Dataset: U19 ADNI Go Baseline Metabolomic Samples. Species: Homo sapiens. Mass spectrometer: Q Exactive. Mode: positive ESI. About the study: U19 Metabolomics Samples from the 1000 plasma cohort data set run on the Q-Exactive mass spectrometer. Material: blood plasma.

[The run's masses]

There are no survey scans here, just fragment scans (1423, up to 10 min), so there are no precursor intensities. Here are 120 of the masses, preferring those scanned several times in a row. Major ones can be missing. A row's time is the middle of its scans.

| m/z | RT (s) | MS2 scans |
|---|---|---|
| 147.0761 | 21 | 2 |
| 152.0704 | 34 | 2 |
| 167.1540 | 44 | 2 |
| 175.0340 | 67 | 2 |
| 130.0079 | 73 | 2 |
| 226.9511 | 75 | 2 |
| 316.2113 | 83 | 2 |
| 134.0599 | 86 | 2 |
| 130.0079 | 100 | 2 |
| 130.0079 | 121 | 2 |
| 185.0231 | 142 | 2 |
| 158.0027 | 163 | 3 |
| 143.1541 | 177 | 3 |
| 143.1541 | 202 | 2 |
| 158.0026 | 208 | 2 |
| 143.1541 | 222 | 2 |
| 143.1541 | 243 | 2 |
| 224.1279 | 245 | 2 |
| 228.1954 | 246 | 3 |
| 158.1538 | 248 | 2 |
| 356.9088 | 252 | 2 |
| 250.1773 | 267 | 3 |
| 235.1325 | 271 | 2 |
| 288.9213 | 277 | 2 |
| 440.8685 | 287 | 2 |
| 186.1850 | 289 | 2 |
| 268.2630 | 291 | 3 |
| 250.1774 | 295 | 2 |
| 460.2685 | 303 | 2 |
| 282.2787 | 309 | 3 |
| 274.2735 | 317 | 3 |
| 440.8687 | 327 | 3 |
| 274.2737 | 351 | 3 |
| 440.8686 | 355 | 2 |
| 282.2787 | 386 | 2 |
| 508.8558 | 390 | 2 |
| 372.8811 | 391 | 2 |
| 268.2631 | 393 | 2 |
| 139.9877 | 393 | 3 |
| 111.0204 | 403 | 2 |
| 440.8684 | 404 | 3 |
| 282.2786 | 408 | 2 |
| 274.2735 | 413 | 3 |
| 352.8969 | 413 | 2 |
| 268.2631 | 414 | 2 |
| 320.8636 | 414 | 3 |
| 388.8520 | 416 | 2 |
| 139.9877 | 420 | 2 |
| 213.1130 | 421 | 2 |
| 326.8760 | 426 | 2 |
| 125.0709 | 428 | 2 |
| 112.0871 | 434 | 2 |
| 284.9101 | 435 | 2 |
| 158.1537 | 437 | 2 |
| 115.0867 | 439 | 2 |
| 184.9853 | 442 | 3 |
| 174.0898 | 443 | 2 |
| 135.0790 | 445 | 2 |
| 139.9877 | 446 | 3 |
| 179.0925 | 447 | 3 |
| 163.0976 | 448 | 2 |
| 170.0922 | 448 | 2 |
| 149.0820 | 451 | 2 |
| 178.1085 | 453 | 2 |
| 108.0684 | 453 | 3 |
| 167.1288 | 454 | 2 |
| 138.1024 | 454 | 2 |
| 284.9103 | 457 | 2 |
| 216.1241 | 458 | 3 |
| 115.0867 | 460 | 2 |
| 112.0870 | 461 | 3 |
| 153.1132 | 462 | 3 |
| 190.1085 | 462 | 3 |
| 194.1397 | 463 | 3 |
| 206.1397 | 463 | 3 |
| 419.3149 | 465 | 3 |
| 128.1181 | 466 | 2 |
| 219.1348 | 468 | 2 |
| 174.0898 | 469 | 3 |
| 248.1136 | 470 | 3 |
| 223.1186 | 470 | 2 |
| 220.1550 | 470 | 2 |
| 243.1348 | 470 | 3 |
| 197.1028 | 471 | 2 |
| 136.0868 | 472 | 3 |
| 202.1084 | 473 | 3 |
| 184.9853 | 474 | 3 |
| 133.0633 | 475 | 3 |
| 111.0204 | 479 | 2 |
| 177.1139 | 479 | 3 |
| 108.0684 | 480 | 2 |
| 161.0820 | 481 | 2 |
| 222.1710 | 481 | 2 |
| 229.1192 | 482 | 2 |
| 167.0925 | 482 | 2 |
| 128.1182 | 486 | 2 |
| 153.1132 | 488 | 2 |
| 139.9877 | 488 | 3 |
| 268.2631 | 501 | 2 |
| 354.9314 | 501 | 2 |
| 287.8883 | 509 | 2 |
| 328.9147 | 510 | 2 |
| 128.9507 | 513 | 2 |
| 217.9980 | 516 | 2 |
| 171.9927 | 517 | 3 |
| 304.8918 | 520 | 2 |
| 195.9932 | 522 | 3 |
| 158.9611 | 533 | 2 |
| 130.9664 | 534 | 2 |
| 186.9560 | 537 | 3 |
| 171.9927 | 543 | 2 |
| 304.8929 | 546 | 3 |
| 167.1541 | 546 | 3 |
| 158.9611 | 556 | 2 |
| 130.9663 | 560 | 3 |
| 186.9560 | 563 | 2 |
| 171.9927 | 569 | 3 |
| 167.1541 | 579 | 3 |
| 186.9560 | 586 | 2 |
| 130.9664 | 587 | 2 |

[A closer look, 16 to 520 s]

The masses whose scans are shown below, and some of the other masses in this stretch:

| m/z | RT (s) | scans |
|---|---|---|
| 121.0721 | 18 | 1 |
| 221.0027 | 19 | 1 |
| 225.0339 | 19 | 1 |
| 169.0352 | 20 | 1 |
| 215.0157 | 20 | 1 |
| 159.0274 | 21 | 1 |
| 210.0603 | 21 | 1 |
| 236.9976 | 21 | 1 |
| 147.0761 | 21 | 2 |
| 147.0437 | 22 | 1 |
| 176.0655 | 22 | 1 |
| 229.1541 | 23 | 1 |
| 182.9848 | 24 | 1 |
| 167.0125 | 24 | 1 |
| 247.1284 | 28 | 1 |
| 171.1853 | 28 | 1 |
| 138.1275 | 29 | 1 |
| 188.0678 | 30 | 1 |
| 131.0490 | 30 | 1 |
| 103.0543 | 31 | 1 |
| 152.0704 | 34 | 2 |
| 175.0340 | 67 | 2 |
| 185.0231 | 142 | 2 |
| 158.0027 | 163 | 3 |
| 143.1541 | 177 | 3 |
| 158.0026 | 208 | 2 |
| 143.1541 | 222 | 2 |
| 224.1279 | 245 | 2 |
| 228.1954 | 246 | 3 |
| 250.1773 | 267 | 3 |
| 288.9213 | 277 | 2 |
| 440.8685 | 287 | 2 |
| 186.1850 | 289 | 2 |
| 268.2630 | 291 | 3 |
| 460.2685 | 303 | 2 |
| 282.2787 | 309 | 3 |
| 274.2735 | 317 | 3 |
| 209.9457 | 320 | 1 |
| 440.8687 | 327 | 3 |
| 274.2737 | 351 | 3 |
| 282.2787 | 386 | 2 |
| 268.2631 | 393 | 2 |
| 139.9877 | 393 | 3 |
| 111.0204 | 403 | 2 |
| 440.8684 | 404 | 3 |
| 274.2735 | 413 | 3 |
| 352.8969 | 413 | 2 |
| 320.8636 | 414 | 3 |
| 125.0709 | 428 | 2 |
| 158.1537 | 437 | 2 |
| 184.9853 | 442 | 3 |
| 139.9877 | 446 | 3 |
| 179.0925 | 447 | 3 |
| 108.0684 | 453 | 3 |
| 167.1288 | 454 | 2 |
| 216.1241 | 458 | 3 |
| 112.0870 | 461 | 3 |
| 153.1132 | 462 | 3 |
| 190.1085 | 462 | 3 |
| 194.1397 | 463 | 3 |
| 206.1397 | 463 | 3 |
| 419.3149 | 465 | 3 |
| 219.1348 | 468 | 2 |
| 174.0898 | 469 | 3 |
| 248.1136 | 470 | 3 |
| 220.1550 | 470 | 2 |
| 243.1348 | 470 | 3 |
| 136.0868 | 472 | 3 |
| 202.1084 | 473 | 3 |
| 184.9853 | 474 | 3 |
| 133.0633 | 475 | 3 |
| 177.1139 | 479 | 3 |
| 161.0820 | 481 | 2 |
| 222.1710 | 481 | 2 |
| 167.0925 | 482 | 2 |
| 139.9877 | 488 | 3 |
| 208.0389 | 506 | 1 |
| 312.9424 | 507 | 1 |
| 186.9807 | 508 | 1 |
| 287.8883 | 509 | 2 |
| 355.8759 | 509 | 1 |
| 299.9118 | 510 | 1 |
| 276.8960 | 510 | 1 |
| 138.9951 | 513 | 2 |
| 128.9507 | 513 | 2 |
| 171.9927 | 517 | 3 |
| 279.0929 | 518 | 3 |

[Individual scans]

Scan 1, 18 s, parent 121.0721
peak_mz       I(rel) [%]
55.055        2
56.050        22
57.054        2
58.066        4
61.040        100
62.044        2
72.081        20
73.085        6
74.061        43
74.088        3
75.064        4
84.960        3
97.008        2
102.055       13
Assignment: Ion formula probably C2H9N4O2+. This spectrum alone may not be enough to confirm it. (p = 0.55)

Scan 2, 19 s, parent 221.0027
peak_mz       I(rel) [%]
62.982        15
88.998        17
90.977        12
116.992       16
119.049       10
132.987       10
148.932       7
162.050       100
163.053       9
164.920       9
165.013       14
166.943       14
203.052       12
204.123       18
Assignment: No confident match or formula.

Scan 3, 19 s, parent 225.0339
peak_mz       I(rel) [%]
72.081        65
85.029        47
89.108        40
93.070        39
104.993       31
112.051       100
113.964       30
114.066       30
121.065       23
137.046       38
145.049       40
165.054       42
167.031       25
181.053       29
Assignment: Low-mass fragments fit 121.065 C8H9O+, 93.070 C7H9+, 85.029 C4H5O2+.

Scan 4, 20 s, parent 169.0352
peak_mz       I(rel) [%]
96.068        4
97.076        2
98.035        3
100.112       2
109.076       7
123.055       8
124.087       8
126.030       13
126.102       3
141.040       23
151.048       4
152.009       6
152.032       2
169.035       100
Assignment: Likely Uric acid, O=c1[nH]c(=O)c2[nH]c(O)nc2[nH]1 (C5H4N4O3, [M+H]+). (p = 0.78).
Assigned peaks:
  98.035 = C3H4N3O+ (C2HNO2 lost)
  126.030 = C4H4N3O2+ (HNCO lost)
  141.040 = C4H5N4O2+ (CO lost)
  169.035 = C5H5N4O3+ precursor
Chance of each structure for C5H4N4O3 [M+H]+:
  Uric acid, O=c1[nH]c(=O)c2[nH]c(O)nc2[nH]1 (78%)
  2,4-dihydro-1H-pyrazolo[4,3-d]pyrimidine-3,5,7-trione, O=c1[nH]c(=O)c2[nH][nH]c(=O)c2[nH]1 (5%)
  other (17%)

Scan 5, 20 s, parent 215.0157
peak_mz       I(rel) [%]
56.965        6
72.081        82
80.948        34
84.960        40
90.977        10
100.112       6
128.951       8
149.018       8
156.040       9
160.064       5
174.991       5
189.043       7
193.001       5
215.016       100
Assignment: Ion formula probably C6H8NaO7+. A better scan would help confirm this. Much of the strong signal is not assigned to this ion.

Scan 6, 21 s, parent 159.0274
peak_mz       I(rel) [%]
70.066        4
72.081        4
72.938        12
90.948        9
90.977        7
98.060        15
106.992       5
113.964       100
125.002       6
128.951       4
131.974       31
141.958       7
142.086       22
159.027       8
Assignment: Likely inorganic or metal-containing ion. A better scan would help confirm this. (p = 0.78)

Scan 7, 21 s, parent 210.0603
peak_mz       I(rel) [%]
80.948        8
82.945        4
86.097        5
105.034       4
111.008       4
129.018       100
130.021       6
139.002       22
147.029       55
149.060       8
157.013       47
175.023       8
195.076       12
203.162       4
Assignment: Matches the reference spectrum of Citric acid. Formula C6H8O7, ion [M+NH4]+, structure OC(=O)CC(O)(CC(=O)O)C(=O)O.
Assigned peaks:
  111.008 = C5H3O3+
  129.018 = C5H5O4+
  147.029 = C5H7O5+ (CH5NO2 lost)
  157.013 = C6H5O5+ (2 H2O + NH3 lost)
  175.023 = C6H7O6+ (H2O + NH3 lost)

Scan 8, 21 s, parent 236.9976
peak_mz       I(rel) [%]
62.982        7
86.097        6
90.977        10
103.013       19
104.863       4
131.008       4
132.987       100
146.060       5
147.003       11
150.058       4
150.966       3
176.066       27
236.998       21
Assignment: Elutes with scan 7, and the two masses fit one molecule, C6H8O7, as [M+NH4]+ there and [M+2Na-H]+ here. Going by this scan only: Likely inorganic or metal-containing ion. A better scan would help confirm this. (p = 0.78)

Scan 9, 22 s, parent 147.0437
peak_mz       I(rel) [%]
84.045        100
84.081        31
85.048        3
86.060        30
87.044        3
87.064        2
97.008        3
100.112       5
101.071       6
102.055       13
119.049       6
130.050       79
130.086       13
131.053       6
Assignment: Low-mass fragments fit 86.060 C4H8NO+, 84.081 C5H10N+, 84.045 C4H6NO+.

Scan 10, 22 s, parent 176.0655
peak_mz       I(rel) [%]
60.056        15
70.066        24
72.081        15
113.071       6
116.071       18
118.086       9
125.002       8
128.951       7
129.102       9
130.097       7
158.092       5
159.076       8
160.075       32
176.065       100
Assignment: Low-mass fragments fit 113.071 C5H9N2O+.

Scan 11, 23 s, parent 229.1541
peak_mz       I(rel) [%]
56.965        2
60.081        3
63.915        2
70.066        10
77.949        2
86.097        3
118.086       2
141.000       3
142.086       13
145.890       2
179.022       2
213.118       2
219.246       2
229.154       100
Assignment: Ion formula probably C11H21N2O3+. (p = 0.55).
Assigned peaks:
  60.081 = C3H10N+ (C8H11NO3 lost)
  70.066 = C4H8N+ (C7H13NO3 lost)
  86.097 = C5H12N+ (C6H9NO3 lost)
  118.086 = C5H12NO2+ (C6H9NO lost)
  142.086 = C7H12NO2+ (C4H9NO lost)
  229.154 = C11H21N2O3+ precursor

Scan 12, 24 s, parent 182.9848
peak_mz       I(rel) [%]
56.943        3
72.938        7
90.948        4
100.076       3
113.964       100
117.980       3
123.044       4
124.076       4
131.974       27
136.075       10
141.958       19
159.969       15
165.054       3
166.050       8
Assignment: Likely inorganic or metal-containing ion. (p = 0.80)

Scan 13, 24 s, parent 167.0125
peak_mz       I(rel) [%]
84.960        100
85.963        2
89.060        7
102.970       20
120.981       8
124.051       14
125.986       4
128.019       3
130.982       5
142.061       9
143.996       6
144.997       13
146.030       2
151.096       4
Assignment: Likely inorganic or metal-containing ion. (p = 0.80)

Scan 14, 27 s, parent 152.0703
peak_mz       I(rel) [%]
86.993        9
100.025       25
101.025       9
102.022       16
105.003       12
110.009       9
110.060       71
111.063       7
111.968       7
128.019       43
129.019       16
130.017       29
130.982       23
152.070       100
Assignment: Likely Acetaminophen, CC(=O)Nc1ccc(O)cc1 (C8H9NO2, [M+H]+).

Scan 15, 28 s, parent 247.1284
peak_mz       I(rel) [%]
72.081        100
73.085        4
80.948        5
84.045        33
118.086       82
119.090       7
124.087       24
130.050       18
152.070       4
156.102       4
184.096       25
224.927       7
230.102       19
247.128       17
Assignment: [M+H]+ of C10H18N2O5; best candidate, uncertain: gamma-glutamylvaline, CC(C)C(NC(=O)CCC(N)C(=O)O)C(=O)O. (p = 0.69).
Assigned peaks:
  72.081 = C4H10N+ (C6H9NO5 lost)
  84.045 = C4H6NO+ (C6H13NO4 lost)
  118.086 = C5H12NO2+ (C5H7NO3 lost)
  130.050 = C5H8NO3+ (C5H11NO2 lost)
  152.070 = C8H10NO2+
  156.102 = C8H14NO2+ (C2H5NO3 lost)
  184.096 = C9H14NO3+ (CH5NO2 lost)
  230.102 = C10H16NO5+ (NH3 lost)
  247.128 = C10H19N2O5+ precursor
Chance of each structure for C10H18N2O5 [M+H]+:
  gamma-glutamylvaline, CC(C)C(NC(=O)CCC(N)C(=O)O)C(=O)O (69%)
  2-amino-5-[[(1S)-1-carboxybutyl]amino]-5-oxopentanoic acid, CCCC(NC(=O)CCC(N)C(=O)O)C(=O)O (4%)
  other (27%)

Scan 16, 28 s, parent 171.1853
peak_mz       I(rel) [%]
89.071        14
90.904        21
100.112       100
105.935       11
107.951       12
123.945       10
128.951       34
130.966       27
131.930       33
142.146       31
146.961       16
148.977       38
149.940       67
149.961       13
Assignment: Likely formula C10H22N2 ([M+H]+, ion C10H23N2+). Much of the strong signal is not assigned to this ion.

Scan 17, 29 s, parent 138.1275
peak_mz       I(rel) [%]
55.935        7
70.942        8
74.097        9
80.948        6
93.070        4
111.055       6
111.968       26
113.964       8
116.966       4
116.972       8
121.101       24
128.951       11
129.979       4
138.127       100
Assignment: Composition C9H16N+; not identified further.

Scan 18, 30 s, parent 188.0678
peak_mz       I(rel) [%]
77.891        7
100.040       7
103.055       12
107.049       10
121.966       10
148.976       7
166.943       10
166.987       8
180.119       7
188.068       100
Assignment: Ion formula probably C9H11NNaO2+. A better scan would help confirm this.

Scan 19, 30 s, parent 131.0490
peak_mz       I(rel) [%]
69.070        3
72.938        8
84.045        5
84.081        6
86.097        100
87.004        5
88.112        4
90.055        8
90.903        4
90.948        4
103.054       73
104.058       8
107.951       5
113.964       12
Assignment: Mass differences fit CO to 103.054. Low-mass fragments fit 103.054 C8H7+, 84.081 C5H10N+.

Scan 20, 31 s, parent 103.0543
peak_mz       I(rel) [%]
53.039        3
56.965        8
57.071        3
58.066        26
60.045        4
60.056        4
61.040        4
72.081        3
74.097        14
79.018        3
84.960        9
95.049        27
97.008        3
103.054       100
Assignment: Ion formula probably C8H7+. May be an in-source fragment.

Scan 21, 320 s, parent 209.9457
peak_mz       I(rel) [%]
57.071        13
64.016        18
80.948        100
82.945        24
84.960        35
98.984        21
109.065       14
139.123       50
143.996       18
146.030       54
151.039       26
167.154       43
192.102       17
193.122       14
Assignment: No annotation.

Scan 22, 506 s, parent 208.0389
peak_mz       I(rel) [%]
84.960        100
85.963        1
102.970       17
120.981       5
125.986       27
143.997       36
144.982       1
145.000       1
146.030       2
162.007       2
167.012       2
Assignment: Reads as calcium adduct ion (CaC7H10N3O2+). (p = 0.80)

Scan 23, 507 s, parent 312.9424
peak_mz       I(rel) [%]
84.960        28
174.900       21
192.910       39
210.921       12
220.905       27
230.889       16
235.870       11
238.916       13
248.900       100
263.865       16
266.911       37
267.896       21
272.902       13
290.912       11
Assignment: Likely inorganic or metal-containing ion. (p = 0.80)

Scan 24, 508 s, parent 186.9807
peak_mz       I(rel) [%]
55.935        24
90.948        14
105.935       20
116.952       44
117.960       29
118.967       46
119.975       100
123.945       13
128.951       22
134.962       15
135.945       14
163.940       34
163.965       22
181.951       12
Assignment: Likely inorganic or metal-containing ion. (p = 0.80)

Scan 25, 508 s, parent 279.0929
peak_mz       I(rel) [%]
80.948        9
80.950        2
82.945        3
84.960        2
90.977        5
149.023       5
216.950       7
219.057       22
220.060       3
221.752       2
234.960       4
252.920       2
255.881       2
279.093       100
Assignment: Composition C18H16OP+; not identified further. A better scan would help confirm this.

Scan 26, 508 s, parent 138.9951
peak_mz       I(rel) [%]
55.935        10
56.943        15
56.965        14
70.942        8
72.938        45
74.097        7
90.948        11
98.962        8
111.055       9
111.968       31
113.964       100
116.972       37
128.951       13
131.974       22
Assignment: Likely inorganic or metal-containing ion. (p = 0.80)

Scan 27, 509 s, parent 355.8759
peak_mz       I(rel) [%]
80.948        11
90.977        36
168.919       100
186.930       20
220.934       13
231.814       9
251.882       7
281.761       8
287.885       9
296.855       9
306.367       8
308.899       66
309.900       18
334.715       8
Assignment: Likely inorganic or metal-containing ion. (p = 0.80)

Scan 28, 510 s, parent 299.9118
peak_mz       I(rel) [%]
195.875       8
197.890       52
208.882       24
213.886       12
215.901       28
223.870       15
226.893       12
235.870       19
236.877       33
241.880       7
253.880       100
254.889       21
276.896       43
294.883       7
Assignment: Likely inorganic or metal-containing ion. (p = 0.80)

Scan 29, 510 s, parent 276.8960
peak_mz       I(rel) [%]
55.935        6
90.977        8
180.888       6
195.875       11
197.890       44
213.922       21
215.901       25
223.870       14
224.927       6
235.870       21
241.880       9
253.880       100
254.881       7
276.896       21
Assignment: Likely inorganic or metal-containing ion. (p = 0.80)

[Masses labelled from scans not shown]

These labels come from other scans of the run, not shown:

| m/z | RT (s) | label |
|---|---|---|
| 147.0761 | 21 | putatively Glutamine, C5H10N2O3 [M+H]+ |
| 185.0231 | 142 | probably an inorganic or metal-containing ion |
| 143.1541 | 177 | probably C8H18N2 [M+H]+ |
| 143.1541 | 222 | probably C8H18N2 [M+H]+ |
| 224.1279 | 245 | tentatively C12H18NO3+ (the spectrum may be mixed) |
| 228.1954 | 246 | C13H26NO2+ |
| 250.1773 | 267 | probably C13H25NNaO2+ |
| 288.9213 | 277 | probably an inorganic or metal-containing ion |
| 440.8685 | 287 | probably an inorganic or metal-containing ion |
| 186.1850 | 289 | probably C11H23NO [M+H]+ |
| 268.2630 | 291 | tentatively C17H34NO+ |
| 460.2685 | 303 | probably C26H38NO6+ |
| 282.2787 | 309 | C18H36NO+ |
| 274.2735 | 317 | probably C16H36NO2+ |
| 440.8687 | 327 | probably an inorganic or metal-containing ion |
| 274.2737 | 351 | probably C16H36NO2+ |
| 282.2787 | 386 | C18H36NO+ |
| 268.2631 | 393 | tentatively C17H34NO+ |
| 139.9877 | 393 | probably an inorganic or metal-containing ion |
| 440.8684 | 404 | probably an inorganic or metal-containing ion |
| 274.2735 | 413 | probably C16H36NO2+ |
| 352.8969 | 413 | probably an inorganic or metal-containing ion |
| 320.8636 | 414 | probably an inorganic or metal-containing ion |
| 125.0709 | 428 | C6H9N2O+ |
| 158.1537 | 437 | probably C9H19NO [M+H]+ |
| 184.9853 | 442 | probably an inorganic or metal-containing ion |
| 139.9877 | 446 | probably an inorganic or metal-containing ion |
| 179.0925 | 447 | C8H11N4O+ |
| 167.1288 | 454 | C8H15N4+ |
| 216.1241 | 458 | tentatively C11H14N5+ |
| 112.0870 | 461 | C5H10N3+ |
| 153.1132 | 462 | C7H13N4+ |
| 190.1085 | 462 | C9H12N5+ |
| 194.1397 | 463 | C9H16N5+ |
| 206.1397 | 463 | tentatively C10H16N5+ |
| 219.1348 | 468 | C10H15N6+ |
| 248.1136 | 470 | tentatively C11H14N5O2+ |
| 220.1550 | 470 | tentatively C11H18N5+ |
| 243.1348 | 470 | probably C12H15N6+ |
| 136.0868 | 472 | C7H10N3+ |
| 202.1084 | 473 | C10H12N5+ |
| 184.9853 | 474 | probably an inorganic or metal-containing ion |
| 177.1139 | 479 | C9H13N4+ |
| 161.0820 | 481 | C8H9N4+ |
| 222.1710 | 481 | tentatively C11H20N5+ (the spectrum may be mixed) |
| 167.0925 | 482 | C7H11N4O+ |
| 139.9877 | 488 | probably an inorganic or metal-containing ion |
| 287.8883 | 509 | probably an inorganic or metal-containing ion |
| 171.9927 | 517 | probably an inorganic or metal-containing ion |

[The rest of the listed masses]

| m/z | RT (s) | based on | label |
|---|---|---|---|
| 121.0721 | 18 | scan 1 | tentatively C2H9N4O2+ |
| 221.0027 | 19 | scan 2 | unassigned |
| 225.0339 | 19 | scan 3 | unassigned |
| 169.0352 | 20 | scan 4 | likely Uric acid, C5H4N4O3 [M+H]+ |
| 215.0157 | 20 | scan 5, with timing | probably [M+Na]+ of the molecule that gives 210.0603 (putatively Citric acid) |
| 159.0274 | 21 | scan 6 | probably an inorganic or metal-containing ion |
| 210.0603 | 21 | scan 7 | putatively Citric acid, C6H8O7 [M+NH4]+ |
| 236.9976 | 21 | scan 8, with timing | probably [M+2Na-H]+ of the molecule that gives 210.0603 (putatively Citric acid) |
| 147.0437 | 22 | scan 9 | unassigned |
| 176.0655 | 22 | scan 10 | unassigned |
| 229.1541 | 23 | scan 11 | tentatively C11H21N2O3+ |
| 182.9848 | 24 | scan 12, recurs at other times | probably an inorganic or metal-containing ion (perhaps background, or a peak's tail) |
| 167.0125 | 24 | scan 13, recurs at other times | probably an inorganic or metal-containing ion (perhaps background, or a peak's tail) |
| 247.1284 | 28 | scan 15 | tentatively gamma-glutamylvaline, C10H18N2O5 [M+H]+ |
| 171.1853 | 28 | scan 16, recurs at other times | probably C10H22N2 [M+H]+ (the spectrum may be mixed) (perhaps background, or a peak's tail) |
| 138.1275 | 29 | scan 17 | probably C9H16N+ |
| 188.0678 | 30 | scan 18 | tentatively C9H11NNaO2+ |
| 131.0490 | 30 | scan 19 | unassigned |
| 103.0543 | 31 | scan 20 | tentatively C8H7+ |
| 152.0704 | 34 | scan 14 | likely Acetaminophen, C8H9NO2 [M+H]+ |
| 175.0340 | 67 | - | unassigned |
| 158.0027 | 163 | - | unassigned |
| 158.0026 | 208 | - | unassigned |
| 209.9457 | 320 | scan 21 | unassigned |
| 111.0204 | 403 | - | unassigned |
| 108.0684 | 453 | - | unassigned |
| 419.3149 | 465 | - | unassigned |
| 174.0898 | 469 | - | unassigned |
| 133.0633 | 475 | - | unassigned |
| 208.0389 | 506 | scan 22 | probably a calcium adduct ion |
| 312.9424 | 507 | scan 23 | probably an inorganic or metal-containing ion |
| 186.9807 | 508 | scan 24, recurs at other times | probably an inorganic or metal-containing ion (perhaps background, or a peak's tail) |
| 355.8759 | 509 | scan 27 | probably an inorganic or metal-containing ion |
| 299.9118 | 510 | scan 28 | probably an inorganic or metal-containing ion |
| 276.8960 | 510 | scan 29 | probably an inorganic or metal-containing ion |
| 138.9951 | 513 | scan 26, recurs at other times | probably an inorganic or metal-containing ion (perhaps background, or a peak's tail) |
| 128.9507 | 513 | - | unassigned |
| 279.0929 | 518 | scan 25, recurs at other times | probably C18H16OP+ (perhaps background, or a peak's tail) |

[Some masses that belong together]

- At 21 s, 3 masses probably come from one molecule, putatively Citric acid (C6H8O7): 210.0603 [M+NH4]+, 215.0157 [M+Na]+ and 236.9976 [M+2Na-H]+.